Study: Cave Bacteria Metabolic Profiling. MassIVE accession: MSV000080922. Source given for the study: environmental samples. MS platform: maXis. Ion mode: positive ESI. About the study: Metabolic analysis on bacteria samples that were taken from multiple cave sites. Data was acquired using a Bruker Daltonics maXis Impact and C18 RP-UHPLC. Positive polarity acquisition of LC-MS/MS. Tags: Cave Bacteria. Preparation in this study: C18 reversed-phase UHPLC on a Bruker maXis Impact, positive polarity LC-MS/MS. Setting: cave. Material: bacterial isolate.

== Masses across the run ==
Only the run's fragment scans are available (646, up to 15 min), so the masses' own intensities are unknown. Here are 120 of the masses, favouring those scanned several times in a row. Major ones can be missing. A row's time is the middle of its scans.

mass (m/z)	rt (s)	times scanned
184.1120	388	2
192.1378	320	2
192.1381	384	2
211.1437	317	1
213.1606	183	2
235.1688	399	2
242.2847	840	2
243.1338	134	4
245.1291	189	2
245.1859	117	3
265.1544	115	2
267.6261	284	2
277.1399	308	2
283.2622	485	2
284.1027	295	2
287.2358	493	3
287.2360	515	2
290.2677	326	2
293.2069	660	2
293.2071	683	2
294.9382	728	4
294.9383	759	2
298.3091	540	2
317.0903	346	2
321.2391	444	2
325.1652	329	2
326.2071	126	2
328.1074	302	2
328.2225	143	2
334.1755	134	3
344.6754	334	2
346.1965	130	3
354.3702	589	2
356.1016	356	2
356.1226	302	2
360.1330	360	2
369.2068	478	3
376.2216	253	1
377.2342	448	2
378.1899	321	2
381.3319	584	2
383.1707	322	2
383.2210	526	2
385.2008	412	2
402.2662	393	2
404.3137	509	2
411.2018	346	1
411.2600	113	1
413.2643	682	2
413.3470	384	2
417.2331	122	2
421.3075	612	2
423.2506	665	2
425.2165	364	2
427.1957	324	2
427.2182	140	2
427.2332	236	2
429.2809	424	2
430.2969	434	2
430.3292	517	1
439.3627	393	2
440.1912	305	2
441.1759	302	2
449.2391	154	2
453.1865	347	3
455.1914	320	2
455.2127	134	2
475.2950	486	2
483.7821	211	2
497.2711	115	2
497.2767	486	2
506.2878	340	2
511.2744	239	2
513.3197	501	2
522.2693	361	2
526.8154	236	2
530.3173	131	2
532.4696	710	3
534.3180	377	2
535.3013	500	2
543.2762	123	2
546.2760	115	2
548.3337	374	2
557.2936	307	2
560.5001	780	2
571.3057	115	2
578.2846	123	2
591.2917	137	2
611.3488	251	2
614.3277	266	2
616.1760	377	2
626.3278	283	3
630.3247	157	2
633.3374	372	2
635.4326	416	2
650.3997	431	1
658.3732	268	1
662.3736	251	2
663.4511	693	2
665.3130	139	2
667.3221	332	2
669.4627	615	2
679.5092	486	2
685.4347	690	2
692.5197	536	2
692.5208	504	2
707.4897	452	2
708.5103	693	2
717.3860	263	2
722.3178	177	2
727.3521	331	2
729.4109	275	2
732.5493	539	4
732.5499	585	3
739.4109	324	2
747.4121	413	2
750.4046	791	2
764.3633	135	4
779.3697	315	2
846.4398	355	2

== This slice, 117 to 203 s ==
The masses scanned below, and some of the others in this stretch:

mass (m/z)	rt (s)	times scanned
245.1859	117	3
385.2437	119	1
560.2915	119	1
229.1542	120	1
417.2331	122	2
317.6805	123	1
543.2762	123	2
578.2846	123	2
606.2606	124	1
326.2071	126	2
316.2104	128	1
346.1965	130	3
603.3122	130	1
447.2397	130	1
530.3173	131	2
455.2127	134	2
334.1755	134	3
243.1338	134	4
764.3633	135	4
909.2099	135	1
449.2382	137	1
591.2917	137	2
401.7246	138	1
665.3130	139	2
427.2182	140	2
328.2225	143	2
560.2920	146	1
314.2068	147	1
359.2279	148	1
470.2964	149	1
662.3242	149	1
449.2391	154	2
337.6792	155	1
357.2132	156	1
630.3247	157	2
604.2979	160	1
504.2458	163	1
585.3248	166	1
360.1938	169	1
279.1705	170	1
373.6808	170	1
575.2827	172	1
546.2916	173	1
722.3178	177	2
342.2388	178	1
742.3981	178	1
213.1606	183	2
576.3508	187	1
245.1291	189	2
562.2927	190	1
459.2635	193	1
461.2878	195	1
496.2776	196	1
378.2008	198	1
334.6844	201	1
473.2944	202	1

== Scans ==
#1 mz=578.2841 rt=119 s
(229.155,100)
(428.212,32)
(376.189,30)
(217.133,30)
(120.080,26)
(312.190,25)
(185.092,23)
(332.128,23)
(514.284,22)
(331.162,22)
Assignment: Ion formula probably C24H44N5O9S+. Confidence 0.73.
Peak assignments:
- 120.080: C8H10N+
- 185.092: C8H13N2O3+
- 217.133: C13H17N2O+
- 229.155: C11H21N2O3+

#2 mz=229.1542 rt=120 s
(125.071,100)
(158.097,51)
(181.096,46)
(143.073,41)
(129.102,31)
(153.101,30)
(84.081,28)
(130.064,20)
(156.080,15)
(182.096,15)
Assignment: Ion formula probably C11H21N2O3+. A better scan would help confirm this. Confidence 0.76.
Peak assignments:
- 84.081: C5H10N+
- 125.071: C6H9N2O+
- 129.102: C6H13N2O+
- 130.064: C9H8N+
- 153.101: C8H13N2O+ (C3H8O2 lost)
- 158.097: C11H12N+
- 181.096: C9H13N2O2+

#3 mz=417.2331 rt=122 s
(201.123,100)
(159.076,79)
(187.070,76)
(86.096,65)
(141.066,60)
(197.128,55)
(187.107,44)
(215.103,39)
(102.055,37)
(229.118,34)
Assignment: Likely formula C18H32N4O7 ([M+H]+, ion C18H33N4O7+). A better scan would help confirm this. Confidence 0.80.
Peak assignments:
- 86.096: C5H12N+
- 102.055: C4H8NO2+
- 141.066: C6H9N2O2+
- 159.076: C6H11N2O3+
- 187.070: C7H11N2O4+
- 187.107: C8H15N2O3+
- 197.128: C10H17N2O2+
- 201.123: C9H17N2O3+
- 215.103: C9H15N2O4+
- 229.118: C10H17N2O4+

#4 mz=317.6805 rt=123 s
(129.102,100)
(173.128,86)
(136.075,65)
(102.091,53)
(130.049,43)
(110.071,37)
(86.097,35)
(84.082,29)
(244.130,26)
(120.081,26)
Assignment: Fragments with one fitting formula: 86.097 C5H12N+, 84.082 C5H10N+.

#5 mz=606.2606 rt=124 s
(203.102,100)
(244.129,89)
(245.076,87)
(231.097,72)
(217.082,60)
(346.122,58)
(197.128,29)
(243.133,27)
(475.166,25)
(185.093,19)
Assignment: Likely formula C24H39N5O13 ([M+H]+, ion C24H40N5O13+). Confidence 0.81.
Peak assignments:
- 185.093: C8H13N2O3+
- 197.128: C10H17N2O2+
- 203.102: C8H15N2O4+
- 217.082: C8H13N2O5+
- 231.097: C9H15N2O5+
- 243.133: C11H19N2O4+
- 244.129: C10H18N3O4+
- 245.076: C9H13N2O6+

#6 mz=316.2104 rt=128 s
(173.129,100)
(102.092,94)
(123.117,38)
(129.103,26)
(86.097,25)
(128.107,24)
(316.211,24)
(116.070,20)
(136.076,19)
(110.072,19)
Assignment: Fragments with one fitting formula: 116.070 C5H10NO2+, 86.097 C5H12N+.

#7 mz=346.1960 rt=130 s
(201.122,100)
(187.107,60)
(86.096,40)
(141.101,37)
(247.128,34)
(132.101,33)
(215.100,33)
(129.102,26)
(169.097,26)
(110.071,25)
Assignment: Likely formula C15H27N3O6 ([M+H]+, ion C15H28N3O6+). Confidence 0.96.
Chance of each structure for C15H27N3O6 [M+H]+:
- Val-Asp-Leu, CC(C)CC(NC(=O)C(CC(=O)O)NC(=O)C(N)C(C)C)C(=O)O: 0.11
- something else: 0.89
Peak assignments:
- 86.096: C5H12N+
- 110.071: C5H8N3+
- 129.102: C6H13N2O+
- 132.101: C6H14NO2+
- 141.101: C7H13N2O+
- 169.097: C8H13N2O2+
- 187.107: C8H15N2O3+
- 201.122: C9H17N2O3+
- 247.128: C10H19N2O5+ (C5H9NO lost)

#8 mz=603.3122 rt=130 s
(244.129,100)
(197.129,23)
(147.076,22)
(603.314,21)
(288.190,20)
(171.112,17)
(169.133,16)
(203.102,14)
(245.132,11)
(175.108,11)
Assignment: Likely CC(C)C(N)C(=O)N1CCCC1C(=O)NC(Cc1ccc(O)cc1)C(=O)N1CCCC1C(=O)NC(CCC(N)=O)C(=O)O or a close isomer (C29H42N6O8, [M+H]+). Confidence 0.75. Class: Polypeptides.
Peak assignments:
- 147.076: C5H11N2O3+
- 169.133: C9H17N2O+
- 171.112: C8H15N2O2+
- 175.108: C7H15N2O3+
- 197.129: C10H17N2O2+
- 244.129: C10H18N3O4+
- 288.190: C13H26N3O4+
- 603.314: C29H43N6O8+ precursor

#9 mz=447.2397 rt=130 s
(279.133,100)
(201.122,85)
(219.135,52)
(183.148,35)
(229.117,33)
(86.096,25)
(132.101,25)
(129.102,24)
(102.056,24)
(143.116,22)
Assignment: Ion formula probably C19H35N4O8+. A better scan would help confirm this. Confidence 0.63.
Peak assignments:
- 86.096: C5H12N+
- 102.056: C4H8NO2+
- 129.102: C6H13N2O+
- 132.101: C6H14NO2+
- 183.148: C10H19N2O+
- 201.122: C9H17N2O3+
- 219.135: C9H19N2O4+
- 279.133: C9H19N4O6+

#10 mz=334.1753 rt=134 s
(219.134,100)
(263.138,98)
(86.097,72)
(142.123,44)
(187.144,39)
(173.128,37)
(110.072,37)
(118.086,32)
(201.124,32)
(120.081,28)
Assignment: Tentatively Ala-Pro-Phe, CC(N)C(=O)N1CCCC1C(=O)NC(Cc1ccccc1)C(=O)O or a related isomer (C17H23N3O4, [M+H]+). Confidence 0.58.
Peak assignments:
- 86.097: C5H12N+
- 110.072: C5H8N3+
- 118.086: C5H12NO2+
- 120.081: C8H10N+
- 142.123: C8H16NO+
- 173.128: C8H17N2O2+
- 187.144: C9H19N2O2+
- 201.124: C9H17N2O3+
- 219.134: C9H19N2O4+
- 263.138: C14H19N2O3+ (C3H5NO lost)

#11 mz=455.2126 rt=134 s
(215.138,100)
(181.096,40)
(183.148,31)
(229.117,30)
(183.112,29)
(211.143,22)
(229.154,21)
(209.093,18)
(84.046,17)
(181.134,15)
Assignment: Likely formula C20H30N4O8 ([M+H]+, ion C20H31N4O8+). Confidence 0.75.
Peak assignments:
- 84.046: C4H6NO+
- 181.096: C9H13N2O2+
- 181.134: C10H17N2O+
- 183.112: C9H15N2O2+
- 183.148: C10H19N2O+
- 209.093: C10H13N2O3+
- 211.143: C11H19N2O2+
- 215.138: C10H19N2O3+
- 229.117: C10H17N2O4+
- 229.154: C11H21N2O3+

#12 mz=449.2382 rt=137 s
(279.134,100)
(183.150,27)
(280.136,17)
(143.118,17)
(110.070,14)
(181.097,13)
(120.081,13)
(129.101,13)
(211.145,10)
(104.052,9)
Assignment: Likely formula C22H32N4O6 ([M+H]+, ion C22H33N4O6+). Confidence 0.75.
Peak assignments:
- 110.070: C5H8N3+
- 120.081: C8H10N+
- 129.101: C6H13N2O+
- 143.118: C7H15N2O+
- 181.097: C9H13N2O2+
- 183.150: C10H19N2O+
- 211.145: C11H19N2O2+
- 279.134: C14H19N2O4+

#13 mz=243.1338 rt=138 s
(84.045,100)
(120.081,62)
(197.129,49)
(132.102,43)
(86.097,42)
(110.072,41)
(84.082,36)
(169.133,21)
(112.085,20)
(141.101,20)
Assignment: Likely formula C11H18N2O4 ([M+H]+, ion C11H19N2O4+). Confidence 0.84.
Peak assignments:
- 84.045: C4H6NO+
- 84.082: C5H10N+
- 86.097: C5H12N+
- 120.081: C8H10N+
- 132.102: C6H14NO2+
- 141.101: C7H13N2O+
- 169.133: C9H17N2O+ (C2H2O3 lost)
- 197.129: C10H17N2O2+ (CH2O2 lost)

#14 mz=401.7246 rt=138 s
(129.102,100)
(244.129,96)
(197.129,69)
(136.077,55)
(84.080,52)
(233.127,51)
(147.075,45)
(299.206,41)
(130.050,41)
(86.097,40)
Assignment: Fragments with one fitting formula: 86.097 C5H12N+, 84.080 C5H10N+.

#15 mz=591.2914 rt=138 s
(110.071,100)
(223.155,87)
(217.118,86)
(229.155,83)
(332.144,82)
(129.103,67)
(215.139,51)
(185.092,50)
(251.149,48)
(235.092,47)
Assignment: Ion formula probably C24H43N6O11+. Another ion of the same compound would help confirm this. Confidence 0.70.
Peak assignments:
- 110.071: C5H8N3+
- 129.103: C6H13N2O+
- 185.092: C8H13N2O3+
- 215.139: C10H19N2O3+
- 229.155: C11H21N2O3+

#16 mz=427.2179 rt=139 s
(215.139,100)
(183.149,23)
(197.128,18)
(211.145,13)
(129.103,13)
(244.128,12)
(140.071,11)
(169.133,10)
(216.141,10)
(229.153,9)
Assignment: Likely formula C19H30N4O7 ([M+H]+, ion C19H31N4O7+). Confidence 0.76.
Peak assignments:
- 129.103: C6H13N2O+
- 140.071: C7H10NO2+
- 169.133: C9H17N2O+
- 183.149: C10H19N2O+
- 197.128: C10H17N2O2+
- 211.145: C11H19N2O2+
- 215.139: C10H19N2O3+
- 229.153: C11H21N2O3+
- 244.128: C10H18N3O4+

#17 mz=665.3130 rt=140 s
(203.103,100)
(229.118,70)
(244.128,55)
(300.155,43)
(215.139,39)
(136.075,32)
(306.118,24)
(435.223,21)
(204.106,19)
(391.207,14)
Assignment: Likely formula C30H44N6O11 ([M+H]+, ion C30H45N6O11+). Confidence 0.98.
Peak assignments:
- 136.075: C8H10NO+
- 215.139: C10H19N2O3+

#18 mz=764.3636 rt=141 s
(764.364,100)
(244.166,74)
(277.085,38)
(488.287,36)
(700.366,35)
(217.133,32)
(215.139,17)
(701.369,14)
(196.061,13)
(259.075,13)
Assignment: Likely formula C35H53N7O10S ([M+H]+, ion C35H54N7O10S+). Confidence 0.95.
Peak assignments:
- 215.139: C10H19N2O3+
- 217.133: C13H17N2O+
- 244.166: C11H22N3O3+
- 764.364: C35H54N7O10S+ precursor

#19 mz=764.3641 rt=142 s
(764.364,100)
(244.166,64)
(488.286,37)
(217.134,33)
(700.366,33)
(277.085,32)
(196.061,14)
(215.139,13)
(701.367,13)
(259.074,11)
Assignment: Likely formula C35H53N7O10S ([M+H]+, ion C35H54N7O10S+). Confidence 0.95.
Peak assignments:
- 215.139: C10H19N2O3+
- 217.134: C13H17N2O+
- 244.166: C11H22N3O3+
- 764.364: C35H54N7O10S+ precursor

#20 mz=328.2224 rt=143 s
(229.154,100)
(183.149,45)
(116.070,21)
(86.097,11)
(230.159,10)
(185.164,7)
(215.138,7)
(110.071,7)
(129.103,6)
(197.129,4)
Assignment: Tentatively Diprotin B, CC(C)CC(NC(=O)C1CCCN1C(=O)C(N)C(C)C)C(=O)O or a related isomer (C16H29N3O4, [M+H]+). Confidence 0.52.
Chance of each structure for C16H29N3O4 [M+H]+:
- Diprotin B, CC(C)CC(NC(=O)C1CCCN1C(=O)C(N)C(C)C)C(=O)O: 0.26
- CCC(C)C(NC(=O)C1CCCN1C(=O)C(N)C(C)C)C(=O)O: 0.14
- something else: 0.60
Peak assignments:
- 86.097: C5H12N+
- 110.071: C5H8N3+
- 116.070: C5H10NO2+
- 129.103: C6H13N2O+
- 183.149: C10H19N2O+
- 185.164: C10H21N2O+
- 197.129: C10H17N2O2+
- 215.138: C10H19N2O3+
- 229.154: C11H21N2O3+ (C5H9NO lost)

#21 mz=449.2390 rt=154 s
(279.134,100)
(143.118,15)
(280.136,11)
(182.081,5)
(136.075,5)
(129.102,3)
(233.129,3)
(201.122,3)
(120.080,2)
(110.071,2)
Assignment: Likely formula C22H32N4O6 ([M+H]+, ion C22H33N4O6+). Confidence 0.99.
Chance of each structure for C22H32N4O6 [M+H]+:
- CCC(C)C(NC(=O)CN)C(=O)N1CCCC1C(=O)NC(Cc1ccc(O)cc1)C(=O)O (in silico): 0.17
- CC(N)C(=O)NC(C(=O)N1CCCC1C(=O)NC(Cc1ccc(O)cc1)C(=O)O)C(C)C (in silico): 0.03
- CC(C)CC(NC(=O)CN)C(=O)N1CCCC1C(=O)NC(Cc1ccc(O)cc1)C(=O)O (in silico): 0.03
- something else: 0.77
Peak assignments:
- 136.075: C8H10NO+
- 143.118: C7H15N2O+
- 182.081: C9H12NO3+
- 279.134: C14H19N2O4+

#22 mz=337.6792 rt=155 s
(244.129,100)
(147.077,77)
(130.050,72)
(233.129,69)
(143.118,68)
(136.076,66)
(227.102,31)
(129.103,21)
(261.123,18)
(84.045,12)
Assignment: No confident match or formula.

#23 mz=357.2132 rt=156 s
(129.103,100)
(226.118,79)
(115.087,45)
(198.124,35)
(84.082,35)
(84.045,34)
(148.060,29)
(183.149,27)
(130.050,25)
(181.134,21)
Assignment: Likely formula C16H28N4O5 ([M+H]+, ion C16H29N4O5+). Confidence 0.89.
Chance of each structure for C16H28N4O5 [M+H]+:
- Pro-Gln-Ile, CCC(C)C(NC(=O)C(CCC(N)=O)NC(=O)C1CCCN1)C(=O)O: 0.16
- something else: 0.84
Peak assignments:
- 84.045: C4H6NO+
- 84.082: C5H10N+
- 115.087: C5H11N2O+
- 129.103: C6H13N2O+
- 130.050: C5H8NO3+
- 148.060: C5H10NO4+
- 181.134: C10H17N2O+
- 183.149: C10H19N2O+
- 198.124: C9H16N3O2+
- 226.118: C10H16N3O3+

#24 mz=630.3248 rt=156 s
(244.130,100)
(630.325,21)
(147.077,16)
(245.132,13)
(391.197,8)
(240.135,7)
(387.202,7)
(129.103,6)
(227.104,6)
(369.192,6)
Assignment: Likely formula C30H43N7O8 ([M+H]+, ion C30H44N7O8+). Confidence 0.98.
Chance of each structure for C30H43N7O8 [M+H]+:
- NCCCCC(NC(=O)C1CCC(=O)N1)C(=O)NC(Cc1ccccc1)C(=O)N1CCCC1C(=O)NC(CCC(N)=O)C(=O)O (in silico): 0.23
- something else: 0.77
Peak assignments:
- 129.103: C6H13N2O+
- 147.077: C5H11N2O3+
- 240.135: C11H18N3O3+
- 630.325: C30H44N7O8+ precursor

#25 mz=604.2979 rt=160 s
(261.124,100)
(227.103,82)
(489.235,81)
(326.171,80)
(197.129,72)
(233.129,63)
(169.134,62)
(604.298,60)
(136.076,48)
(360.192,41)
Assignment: Likely beta-casochemotide-1, CC(C)C(NC(=O)C1CCCN1C(=O)C(N)Cc1ccc(O)cc1)C(=O)NC(CCC(=O)O)C(=O)N1CCCC1C(=O)O or a close isomer (C29H41N5O9, [M+H]+). Confidence 0.74. Class: Polypeptides.
Peak assignments:
- 136.076: C8H10NO+
- 169.134: C9H17N2O+
- 197.129: C10H17N2O2+
- 227.103: C10H15N2O4+
- 233.129: C13H17N2O2+
- 261.124: C14H17N2O3+
- 489.235: C24H33N4O7+
- 604.298: C29H42N5O9+ precursor

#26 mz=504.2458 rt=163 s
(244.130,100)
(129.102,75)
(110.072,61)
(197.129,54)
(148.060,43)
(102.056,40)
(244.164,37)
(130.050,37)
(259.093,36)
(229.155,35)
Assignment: Fragments with one fitting formula: 102.056 C4H8NO2+.

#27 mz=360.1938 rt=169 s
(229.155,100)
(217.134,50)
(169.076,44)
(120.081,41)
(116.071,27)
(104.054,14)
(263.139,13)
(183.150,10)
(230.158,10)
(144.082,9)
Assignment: Ion formula probably C16H30N3O4S+. Confidence 0.70.
Chance of each structure for C16H29N3O4S [M+H]+:
- Met-Pro-Leu, CSCCC(N)C(=O)N1CCCC1C(=O)NC(CC(C)C)C(=O)O: 0.05
- Met-Pro-Ile, CCC(C)C(NC(=O)C1CCCN1C(=O)C(N)CCSC)C(=O)O: 0.05
- something else: 0.90
Peak assignments:
- 104.054: C4H10NS+
- 116.071: C5H10NO2+
- 120.081: C8H10N+
- 144.082: C10H10N+
- 169.076: C11H9N2+
- 183.150: C10H19N2O+
- 217.134: C13H17N2O+
- 229.155: C11H21N2O3+
- 263.139: C14H19N2O3+

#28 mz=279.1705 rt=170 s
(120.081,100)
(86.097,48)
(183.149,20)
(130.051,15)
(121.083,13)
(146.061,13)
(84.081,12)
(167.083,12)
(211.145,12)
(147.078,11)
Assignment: Tentatively H-Leu-Phe-OH, CC(C)CC(N)C(=O)NC(Cc1ccccc1)C(=O)O or a related isomer (C15H22N2O3, [M+H]+). Confidence 0.58. Class: Carboxylic acids and derivatives.
Chance of each structure for C15H22N2O3 [M+H]+:
- H-Leu-Phe-OH, CC(C)CC(N)C(=O)NC(Cc1ccccc1)C(=O)O: 0.17
- 2-(2-aminohexanoylamino)-3-phenylpropanoic acid, CCCCC(N)C(=O)NC(Cc1ccccc1)C(=O)O: 0.05
- H-Ile-Phe, CCC(C)C(N)C(=O)NC(Cc1ccccc1)C(=O)O: 0.04
- something else: 0.74
Peak assignments:
- 84.081: C5H10N+
- 86.097: C5H12N+
- 120.081: C8H10N+
- 130.051: C5H8NO3+
- 146.061: C9H8NO+
- 147.078: C5H11N2O3+
- 167.083: C8H11N2O2+
- 183.149: C10H19N2O+ (C5H4O2 lost)
- 211.145: C11H19N2O2+ (C4H4O lost)

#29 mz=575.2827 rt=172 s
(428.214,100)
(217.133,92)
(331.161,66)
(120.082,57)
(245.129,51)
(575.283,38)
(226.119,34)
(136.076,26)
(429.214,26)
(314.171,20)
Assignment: Likely NC(=O)CCC(NC(=O)C1CCCN1C(=O)C1CCCN1C(=O)C(N)Cc1ccccc1)C(=O)NC(CO)C(=O)O or a close isomer (C27H38N6O8, [M+H]+). Confidence 0.74. Class: Polypeptides.
Peak assignments:
- 120.082: C8H10N+
- 136.076: C8H10NO+
- 217.133: C13H17N2O+
- 226.119: C10H16N3O3+
- 245.129: C14H17N2O2+
- 575.283: C27H39N6O8+ precursor

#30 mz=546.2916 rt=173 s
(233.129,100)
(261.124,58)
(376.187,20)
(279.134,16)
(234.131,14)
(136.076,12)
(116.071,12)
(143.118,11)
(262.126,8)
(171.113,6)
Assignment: Tentatively CC(N)C(=O)NC(C(=O)N1CCCC1C(=O)NC(Cc1ccc(O)cc1)C(=O)N1CCCC1C(=O)O)C(C)C or a related isomer (C27H39N5O7, [M+H]+). Confidence 0.63.
Peak assignments:
- 116.071: C5H10NO2+
- 136.076: C8H10NO+
- 143.118: C7H15N2O+
- 171.113: C8H15N2O2+
- 233.129: C13H17N2O2+
- 261.124: C14H17N2O3+
- 279.134: C14H19N2O4+

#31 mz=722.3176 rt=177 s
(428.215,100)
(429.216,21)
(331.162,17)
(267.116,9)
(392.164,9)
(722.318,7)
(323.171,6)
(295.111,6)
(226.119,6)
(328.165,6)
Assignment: Likely formula C32H47N7O10S ([M+H]+, ion C32H48N7O10S+). Confidence 0.81.
Chance of each structure for C32H47N7O10S [M+H]+:
- CS(=O)CCC(N)C(=O)NC(Cc1ccccc1)C(=O)N1CCCC1C(=O)N1CCCC1C(=O)NC(CCC(N)=O)C(=O)NC(CO)C(=O)O (in silico): 0.20
- something else: 0.80
Peak assignments:
- 226.119: C10H16N3O3+
- 722.318: C32H48N7O10S+ precursor

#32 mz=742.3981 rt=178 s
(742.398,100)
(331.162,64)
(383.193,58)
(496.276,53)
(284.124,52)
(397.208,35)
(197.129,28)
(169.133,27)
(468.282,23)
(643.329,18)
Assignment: Tentatively CCC(C)C(NC(=O)C(CCC(=O)O)NC(=O)CNC(=O)C1CCCN1C(=O)C(N)C(C)C)C(=O)NC(C(=O)NC(CCC(=O)O)C(=O)O)C(C)C or a related isomer (C33H55N7O12, [M+H]+). A better scan would help confirm this. Confidence 0.54.
Peak assignments:
- 169.133: C9H17N2O+
- 197.129: C10H17N2O2+
- 643.329: C28H47N6O11+ (C5H9NO lost)
- 742.398: C33H56N7O12+ precursor

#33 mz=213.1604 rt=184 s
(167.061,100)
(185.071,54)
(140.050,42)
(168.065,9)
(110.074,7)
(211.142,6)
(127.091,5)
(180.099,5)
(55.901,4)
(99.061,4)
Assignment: Ion formula probably C11H21N2O2+. A better scan would help confirm this. Much of the strong signal is not assigned to this ion.

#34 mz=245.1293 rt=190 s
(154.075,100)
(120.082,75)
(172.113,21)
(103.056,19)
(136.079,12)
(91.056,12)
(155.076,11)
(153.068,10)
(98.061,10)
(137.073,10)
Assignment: Composition C14H17N2O2+; not identified further. Confidence 1.00.
Peak assignments:
- 91.056: C7H7+
- 98.061: C5H8NO+
- 103.056: C8H7+
- 120.082: C8H10N+
- 153.068: C12H9+ (C2H8N2O2 lost)
- 172.113: C12H14N+ (C2H3NO2 lost)

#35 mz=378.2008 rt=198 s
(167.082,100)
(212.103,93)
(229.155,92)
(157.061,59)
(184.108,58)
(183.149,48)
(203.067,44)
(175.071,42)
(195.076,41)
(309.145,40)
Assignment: Probably not a sample metabolite as such: magnesium adduct ion, MgC18H30N2O5+. Confidence 0.60.

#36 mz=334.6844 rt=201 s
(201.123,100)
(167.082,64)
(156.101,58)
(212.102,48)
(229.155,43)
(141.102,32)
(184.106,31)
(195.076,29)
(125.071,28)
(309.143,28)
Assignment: Unknown.

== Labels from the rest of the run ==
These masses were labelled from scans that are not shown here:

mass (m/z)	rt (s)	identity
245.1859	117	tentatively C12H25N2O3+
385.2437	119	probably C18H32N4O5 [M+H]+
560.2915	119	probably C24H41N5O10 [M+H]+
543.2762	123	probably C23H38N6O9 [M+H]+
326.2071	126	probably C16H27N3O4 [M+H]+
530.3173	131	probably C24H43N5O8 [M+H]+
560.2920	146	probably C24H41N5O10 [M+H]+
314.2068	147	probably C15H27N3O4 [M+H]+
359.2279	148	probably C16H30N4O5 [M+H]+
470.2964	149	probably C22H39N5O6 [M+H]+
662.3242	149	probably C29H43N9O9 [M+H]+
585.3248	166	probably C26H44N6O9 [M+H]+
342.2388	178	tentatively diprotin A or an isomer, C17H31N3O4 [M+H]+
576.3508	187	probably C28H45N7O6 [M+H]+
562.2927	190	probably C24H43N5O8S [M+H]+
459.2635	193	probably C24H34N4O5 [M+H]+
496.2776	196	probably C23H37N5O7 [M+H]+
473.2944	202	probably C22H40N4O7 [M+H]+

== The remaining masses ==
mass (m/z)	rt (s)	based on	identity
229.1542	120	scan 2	tentatively C11H21N2O3+
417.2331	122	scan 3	probably C18H32N4O7 [M+H]+
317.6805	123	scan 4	unknown
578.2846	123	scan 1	tentatively C24H44N5O9S+
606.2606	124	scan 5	probably C24H39N5O13 [M+H]+
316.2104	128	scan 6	unknown
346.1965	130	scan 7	probably C15H27N3O6 [M+H]+
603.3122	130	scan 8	likely CC(C)C(N)C(=O)N1CCCC1C(=O)NC(Cc1ccc(O)cc1)C(=O)N1CCCC1C(=O)NC(CCC(N)=O)C(=O)O or an isomer, C29H42N6O8 [M+H]+
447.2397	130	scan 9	tentatively C19H35N4O8+
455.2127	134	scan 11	probably C20H30N4O8 [M+H]+
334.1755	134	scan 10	tentatively Ala-Pro-Phe or an isomer, C17H23N3O4 [M+H]+
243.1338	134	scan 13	probably C11H18N2O4 [M+H]+
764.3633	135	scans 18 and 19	probably C35H53N7O10S [M+H]+
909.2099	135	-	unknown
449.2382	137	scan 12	probably C22H32N4O6 [M+H]+
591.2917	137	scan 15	tentatively C24H43N6O11+
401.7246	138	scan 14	unknown
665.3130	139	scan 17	probably C30H44N6O11 [M+H]+
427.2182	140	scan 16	probably C19H30N4O7 [M+H]+
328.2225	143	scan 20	tentatively Diprotin B or an isomer, C16H29N3O4 [M+H]+
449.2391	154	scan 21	probably C22H32N4O6 [M+H]+
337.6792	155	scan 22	unknown
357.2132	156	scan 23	probably C16H28N4O5 [M+H]+
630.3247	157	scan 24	probably C30H43N7O8 [M+H]+
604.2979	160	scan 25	likely beta-casochemotide-1 or an isomer, C29H41N5O9 [M+H]+
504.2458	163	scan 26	unknown
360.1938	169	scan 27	tentatively C16H30N3O4S+
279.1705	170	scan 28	tentatively H-Leu-Phe-OH or an isomer, C15H22N2O3 [M+H]+
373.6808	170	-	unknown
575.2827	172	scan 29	likely NC(=O)CCC(NC(=O)C1CCCN1C(=O)C1CCCN1C(=O)C(N)Cc1ccccc1)C(=O)NC(CO)C(=O)O or an isomer, C27H38N6O8 [M+H]+
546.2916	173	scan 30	tentatively CC(N)C(=O)NC(C(=O)N1CCCC1C(=O)NC(Cc1ccc(O)cc1)C(=O)N1CCCC1C(=O)O)C(C)C or an isomer, C27H39N5O7 [M+H]+
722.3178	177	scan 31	probably C32H47N7O10S [M+H]+
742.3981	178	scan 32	tentatively CCC(C)C(NC(=O)C(CCC(=O)O)NC(=O)CNC(=O)C1CCCN1C(=O)C(N)C(C)C)C(=O)NC(C(=O)NC(CCC(=O)O)C(=O)O)C(C)C or an isomer, C33H55N7O12 [M+H]+
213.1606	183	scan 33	tentatively C11H21N2O2+ (the spectrum may be mixed)
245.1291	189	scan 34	C14H17N2O2+
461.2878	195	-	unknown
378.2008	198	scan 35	probably a magnesium adduct ion
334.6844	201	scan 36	unknown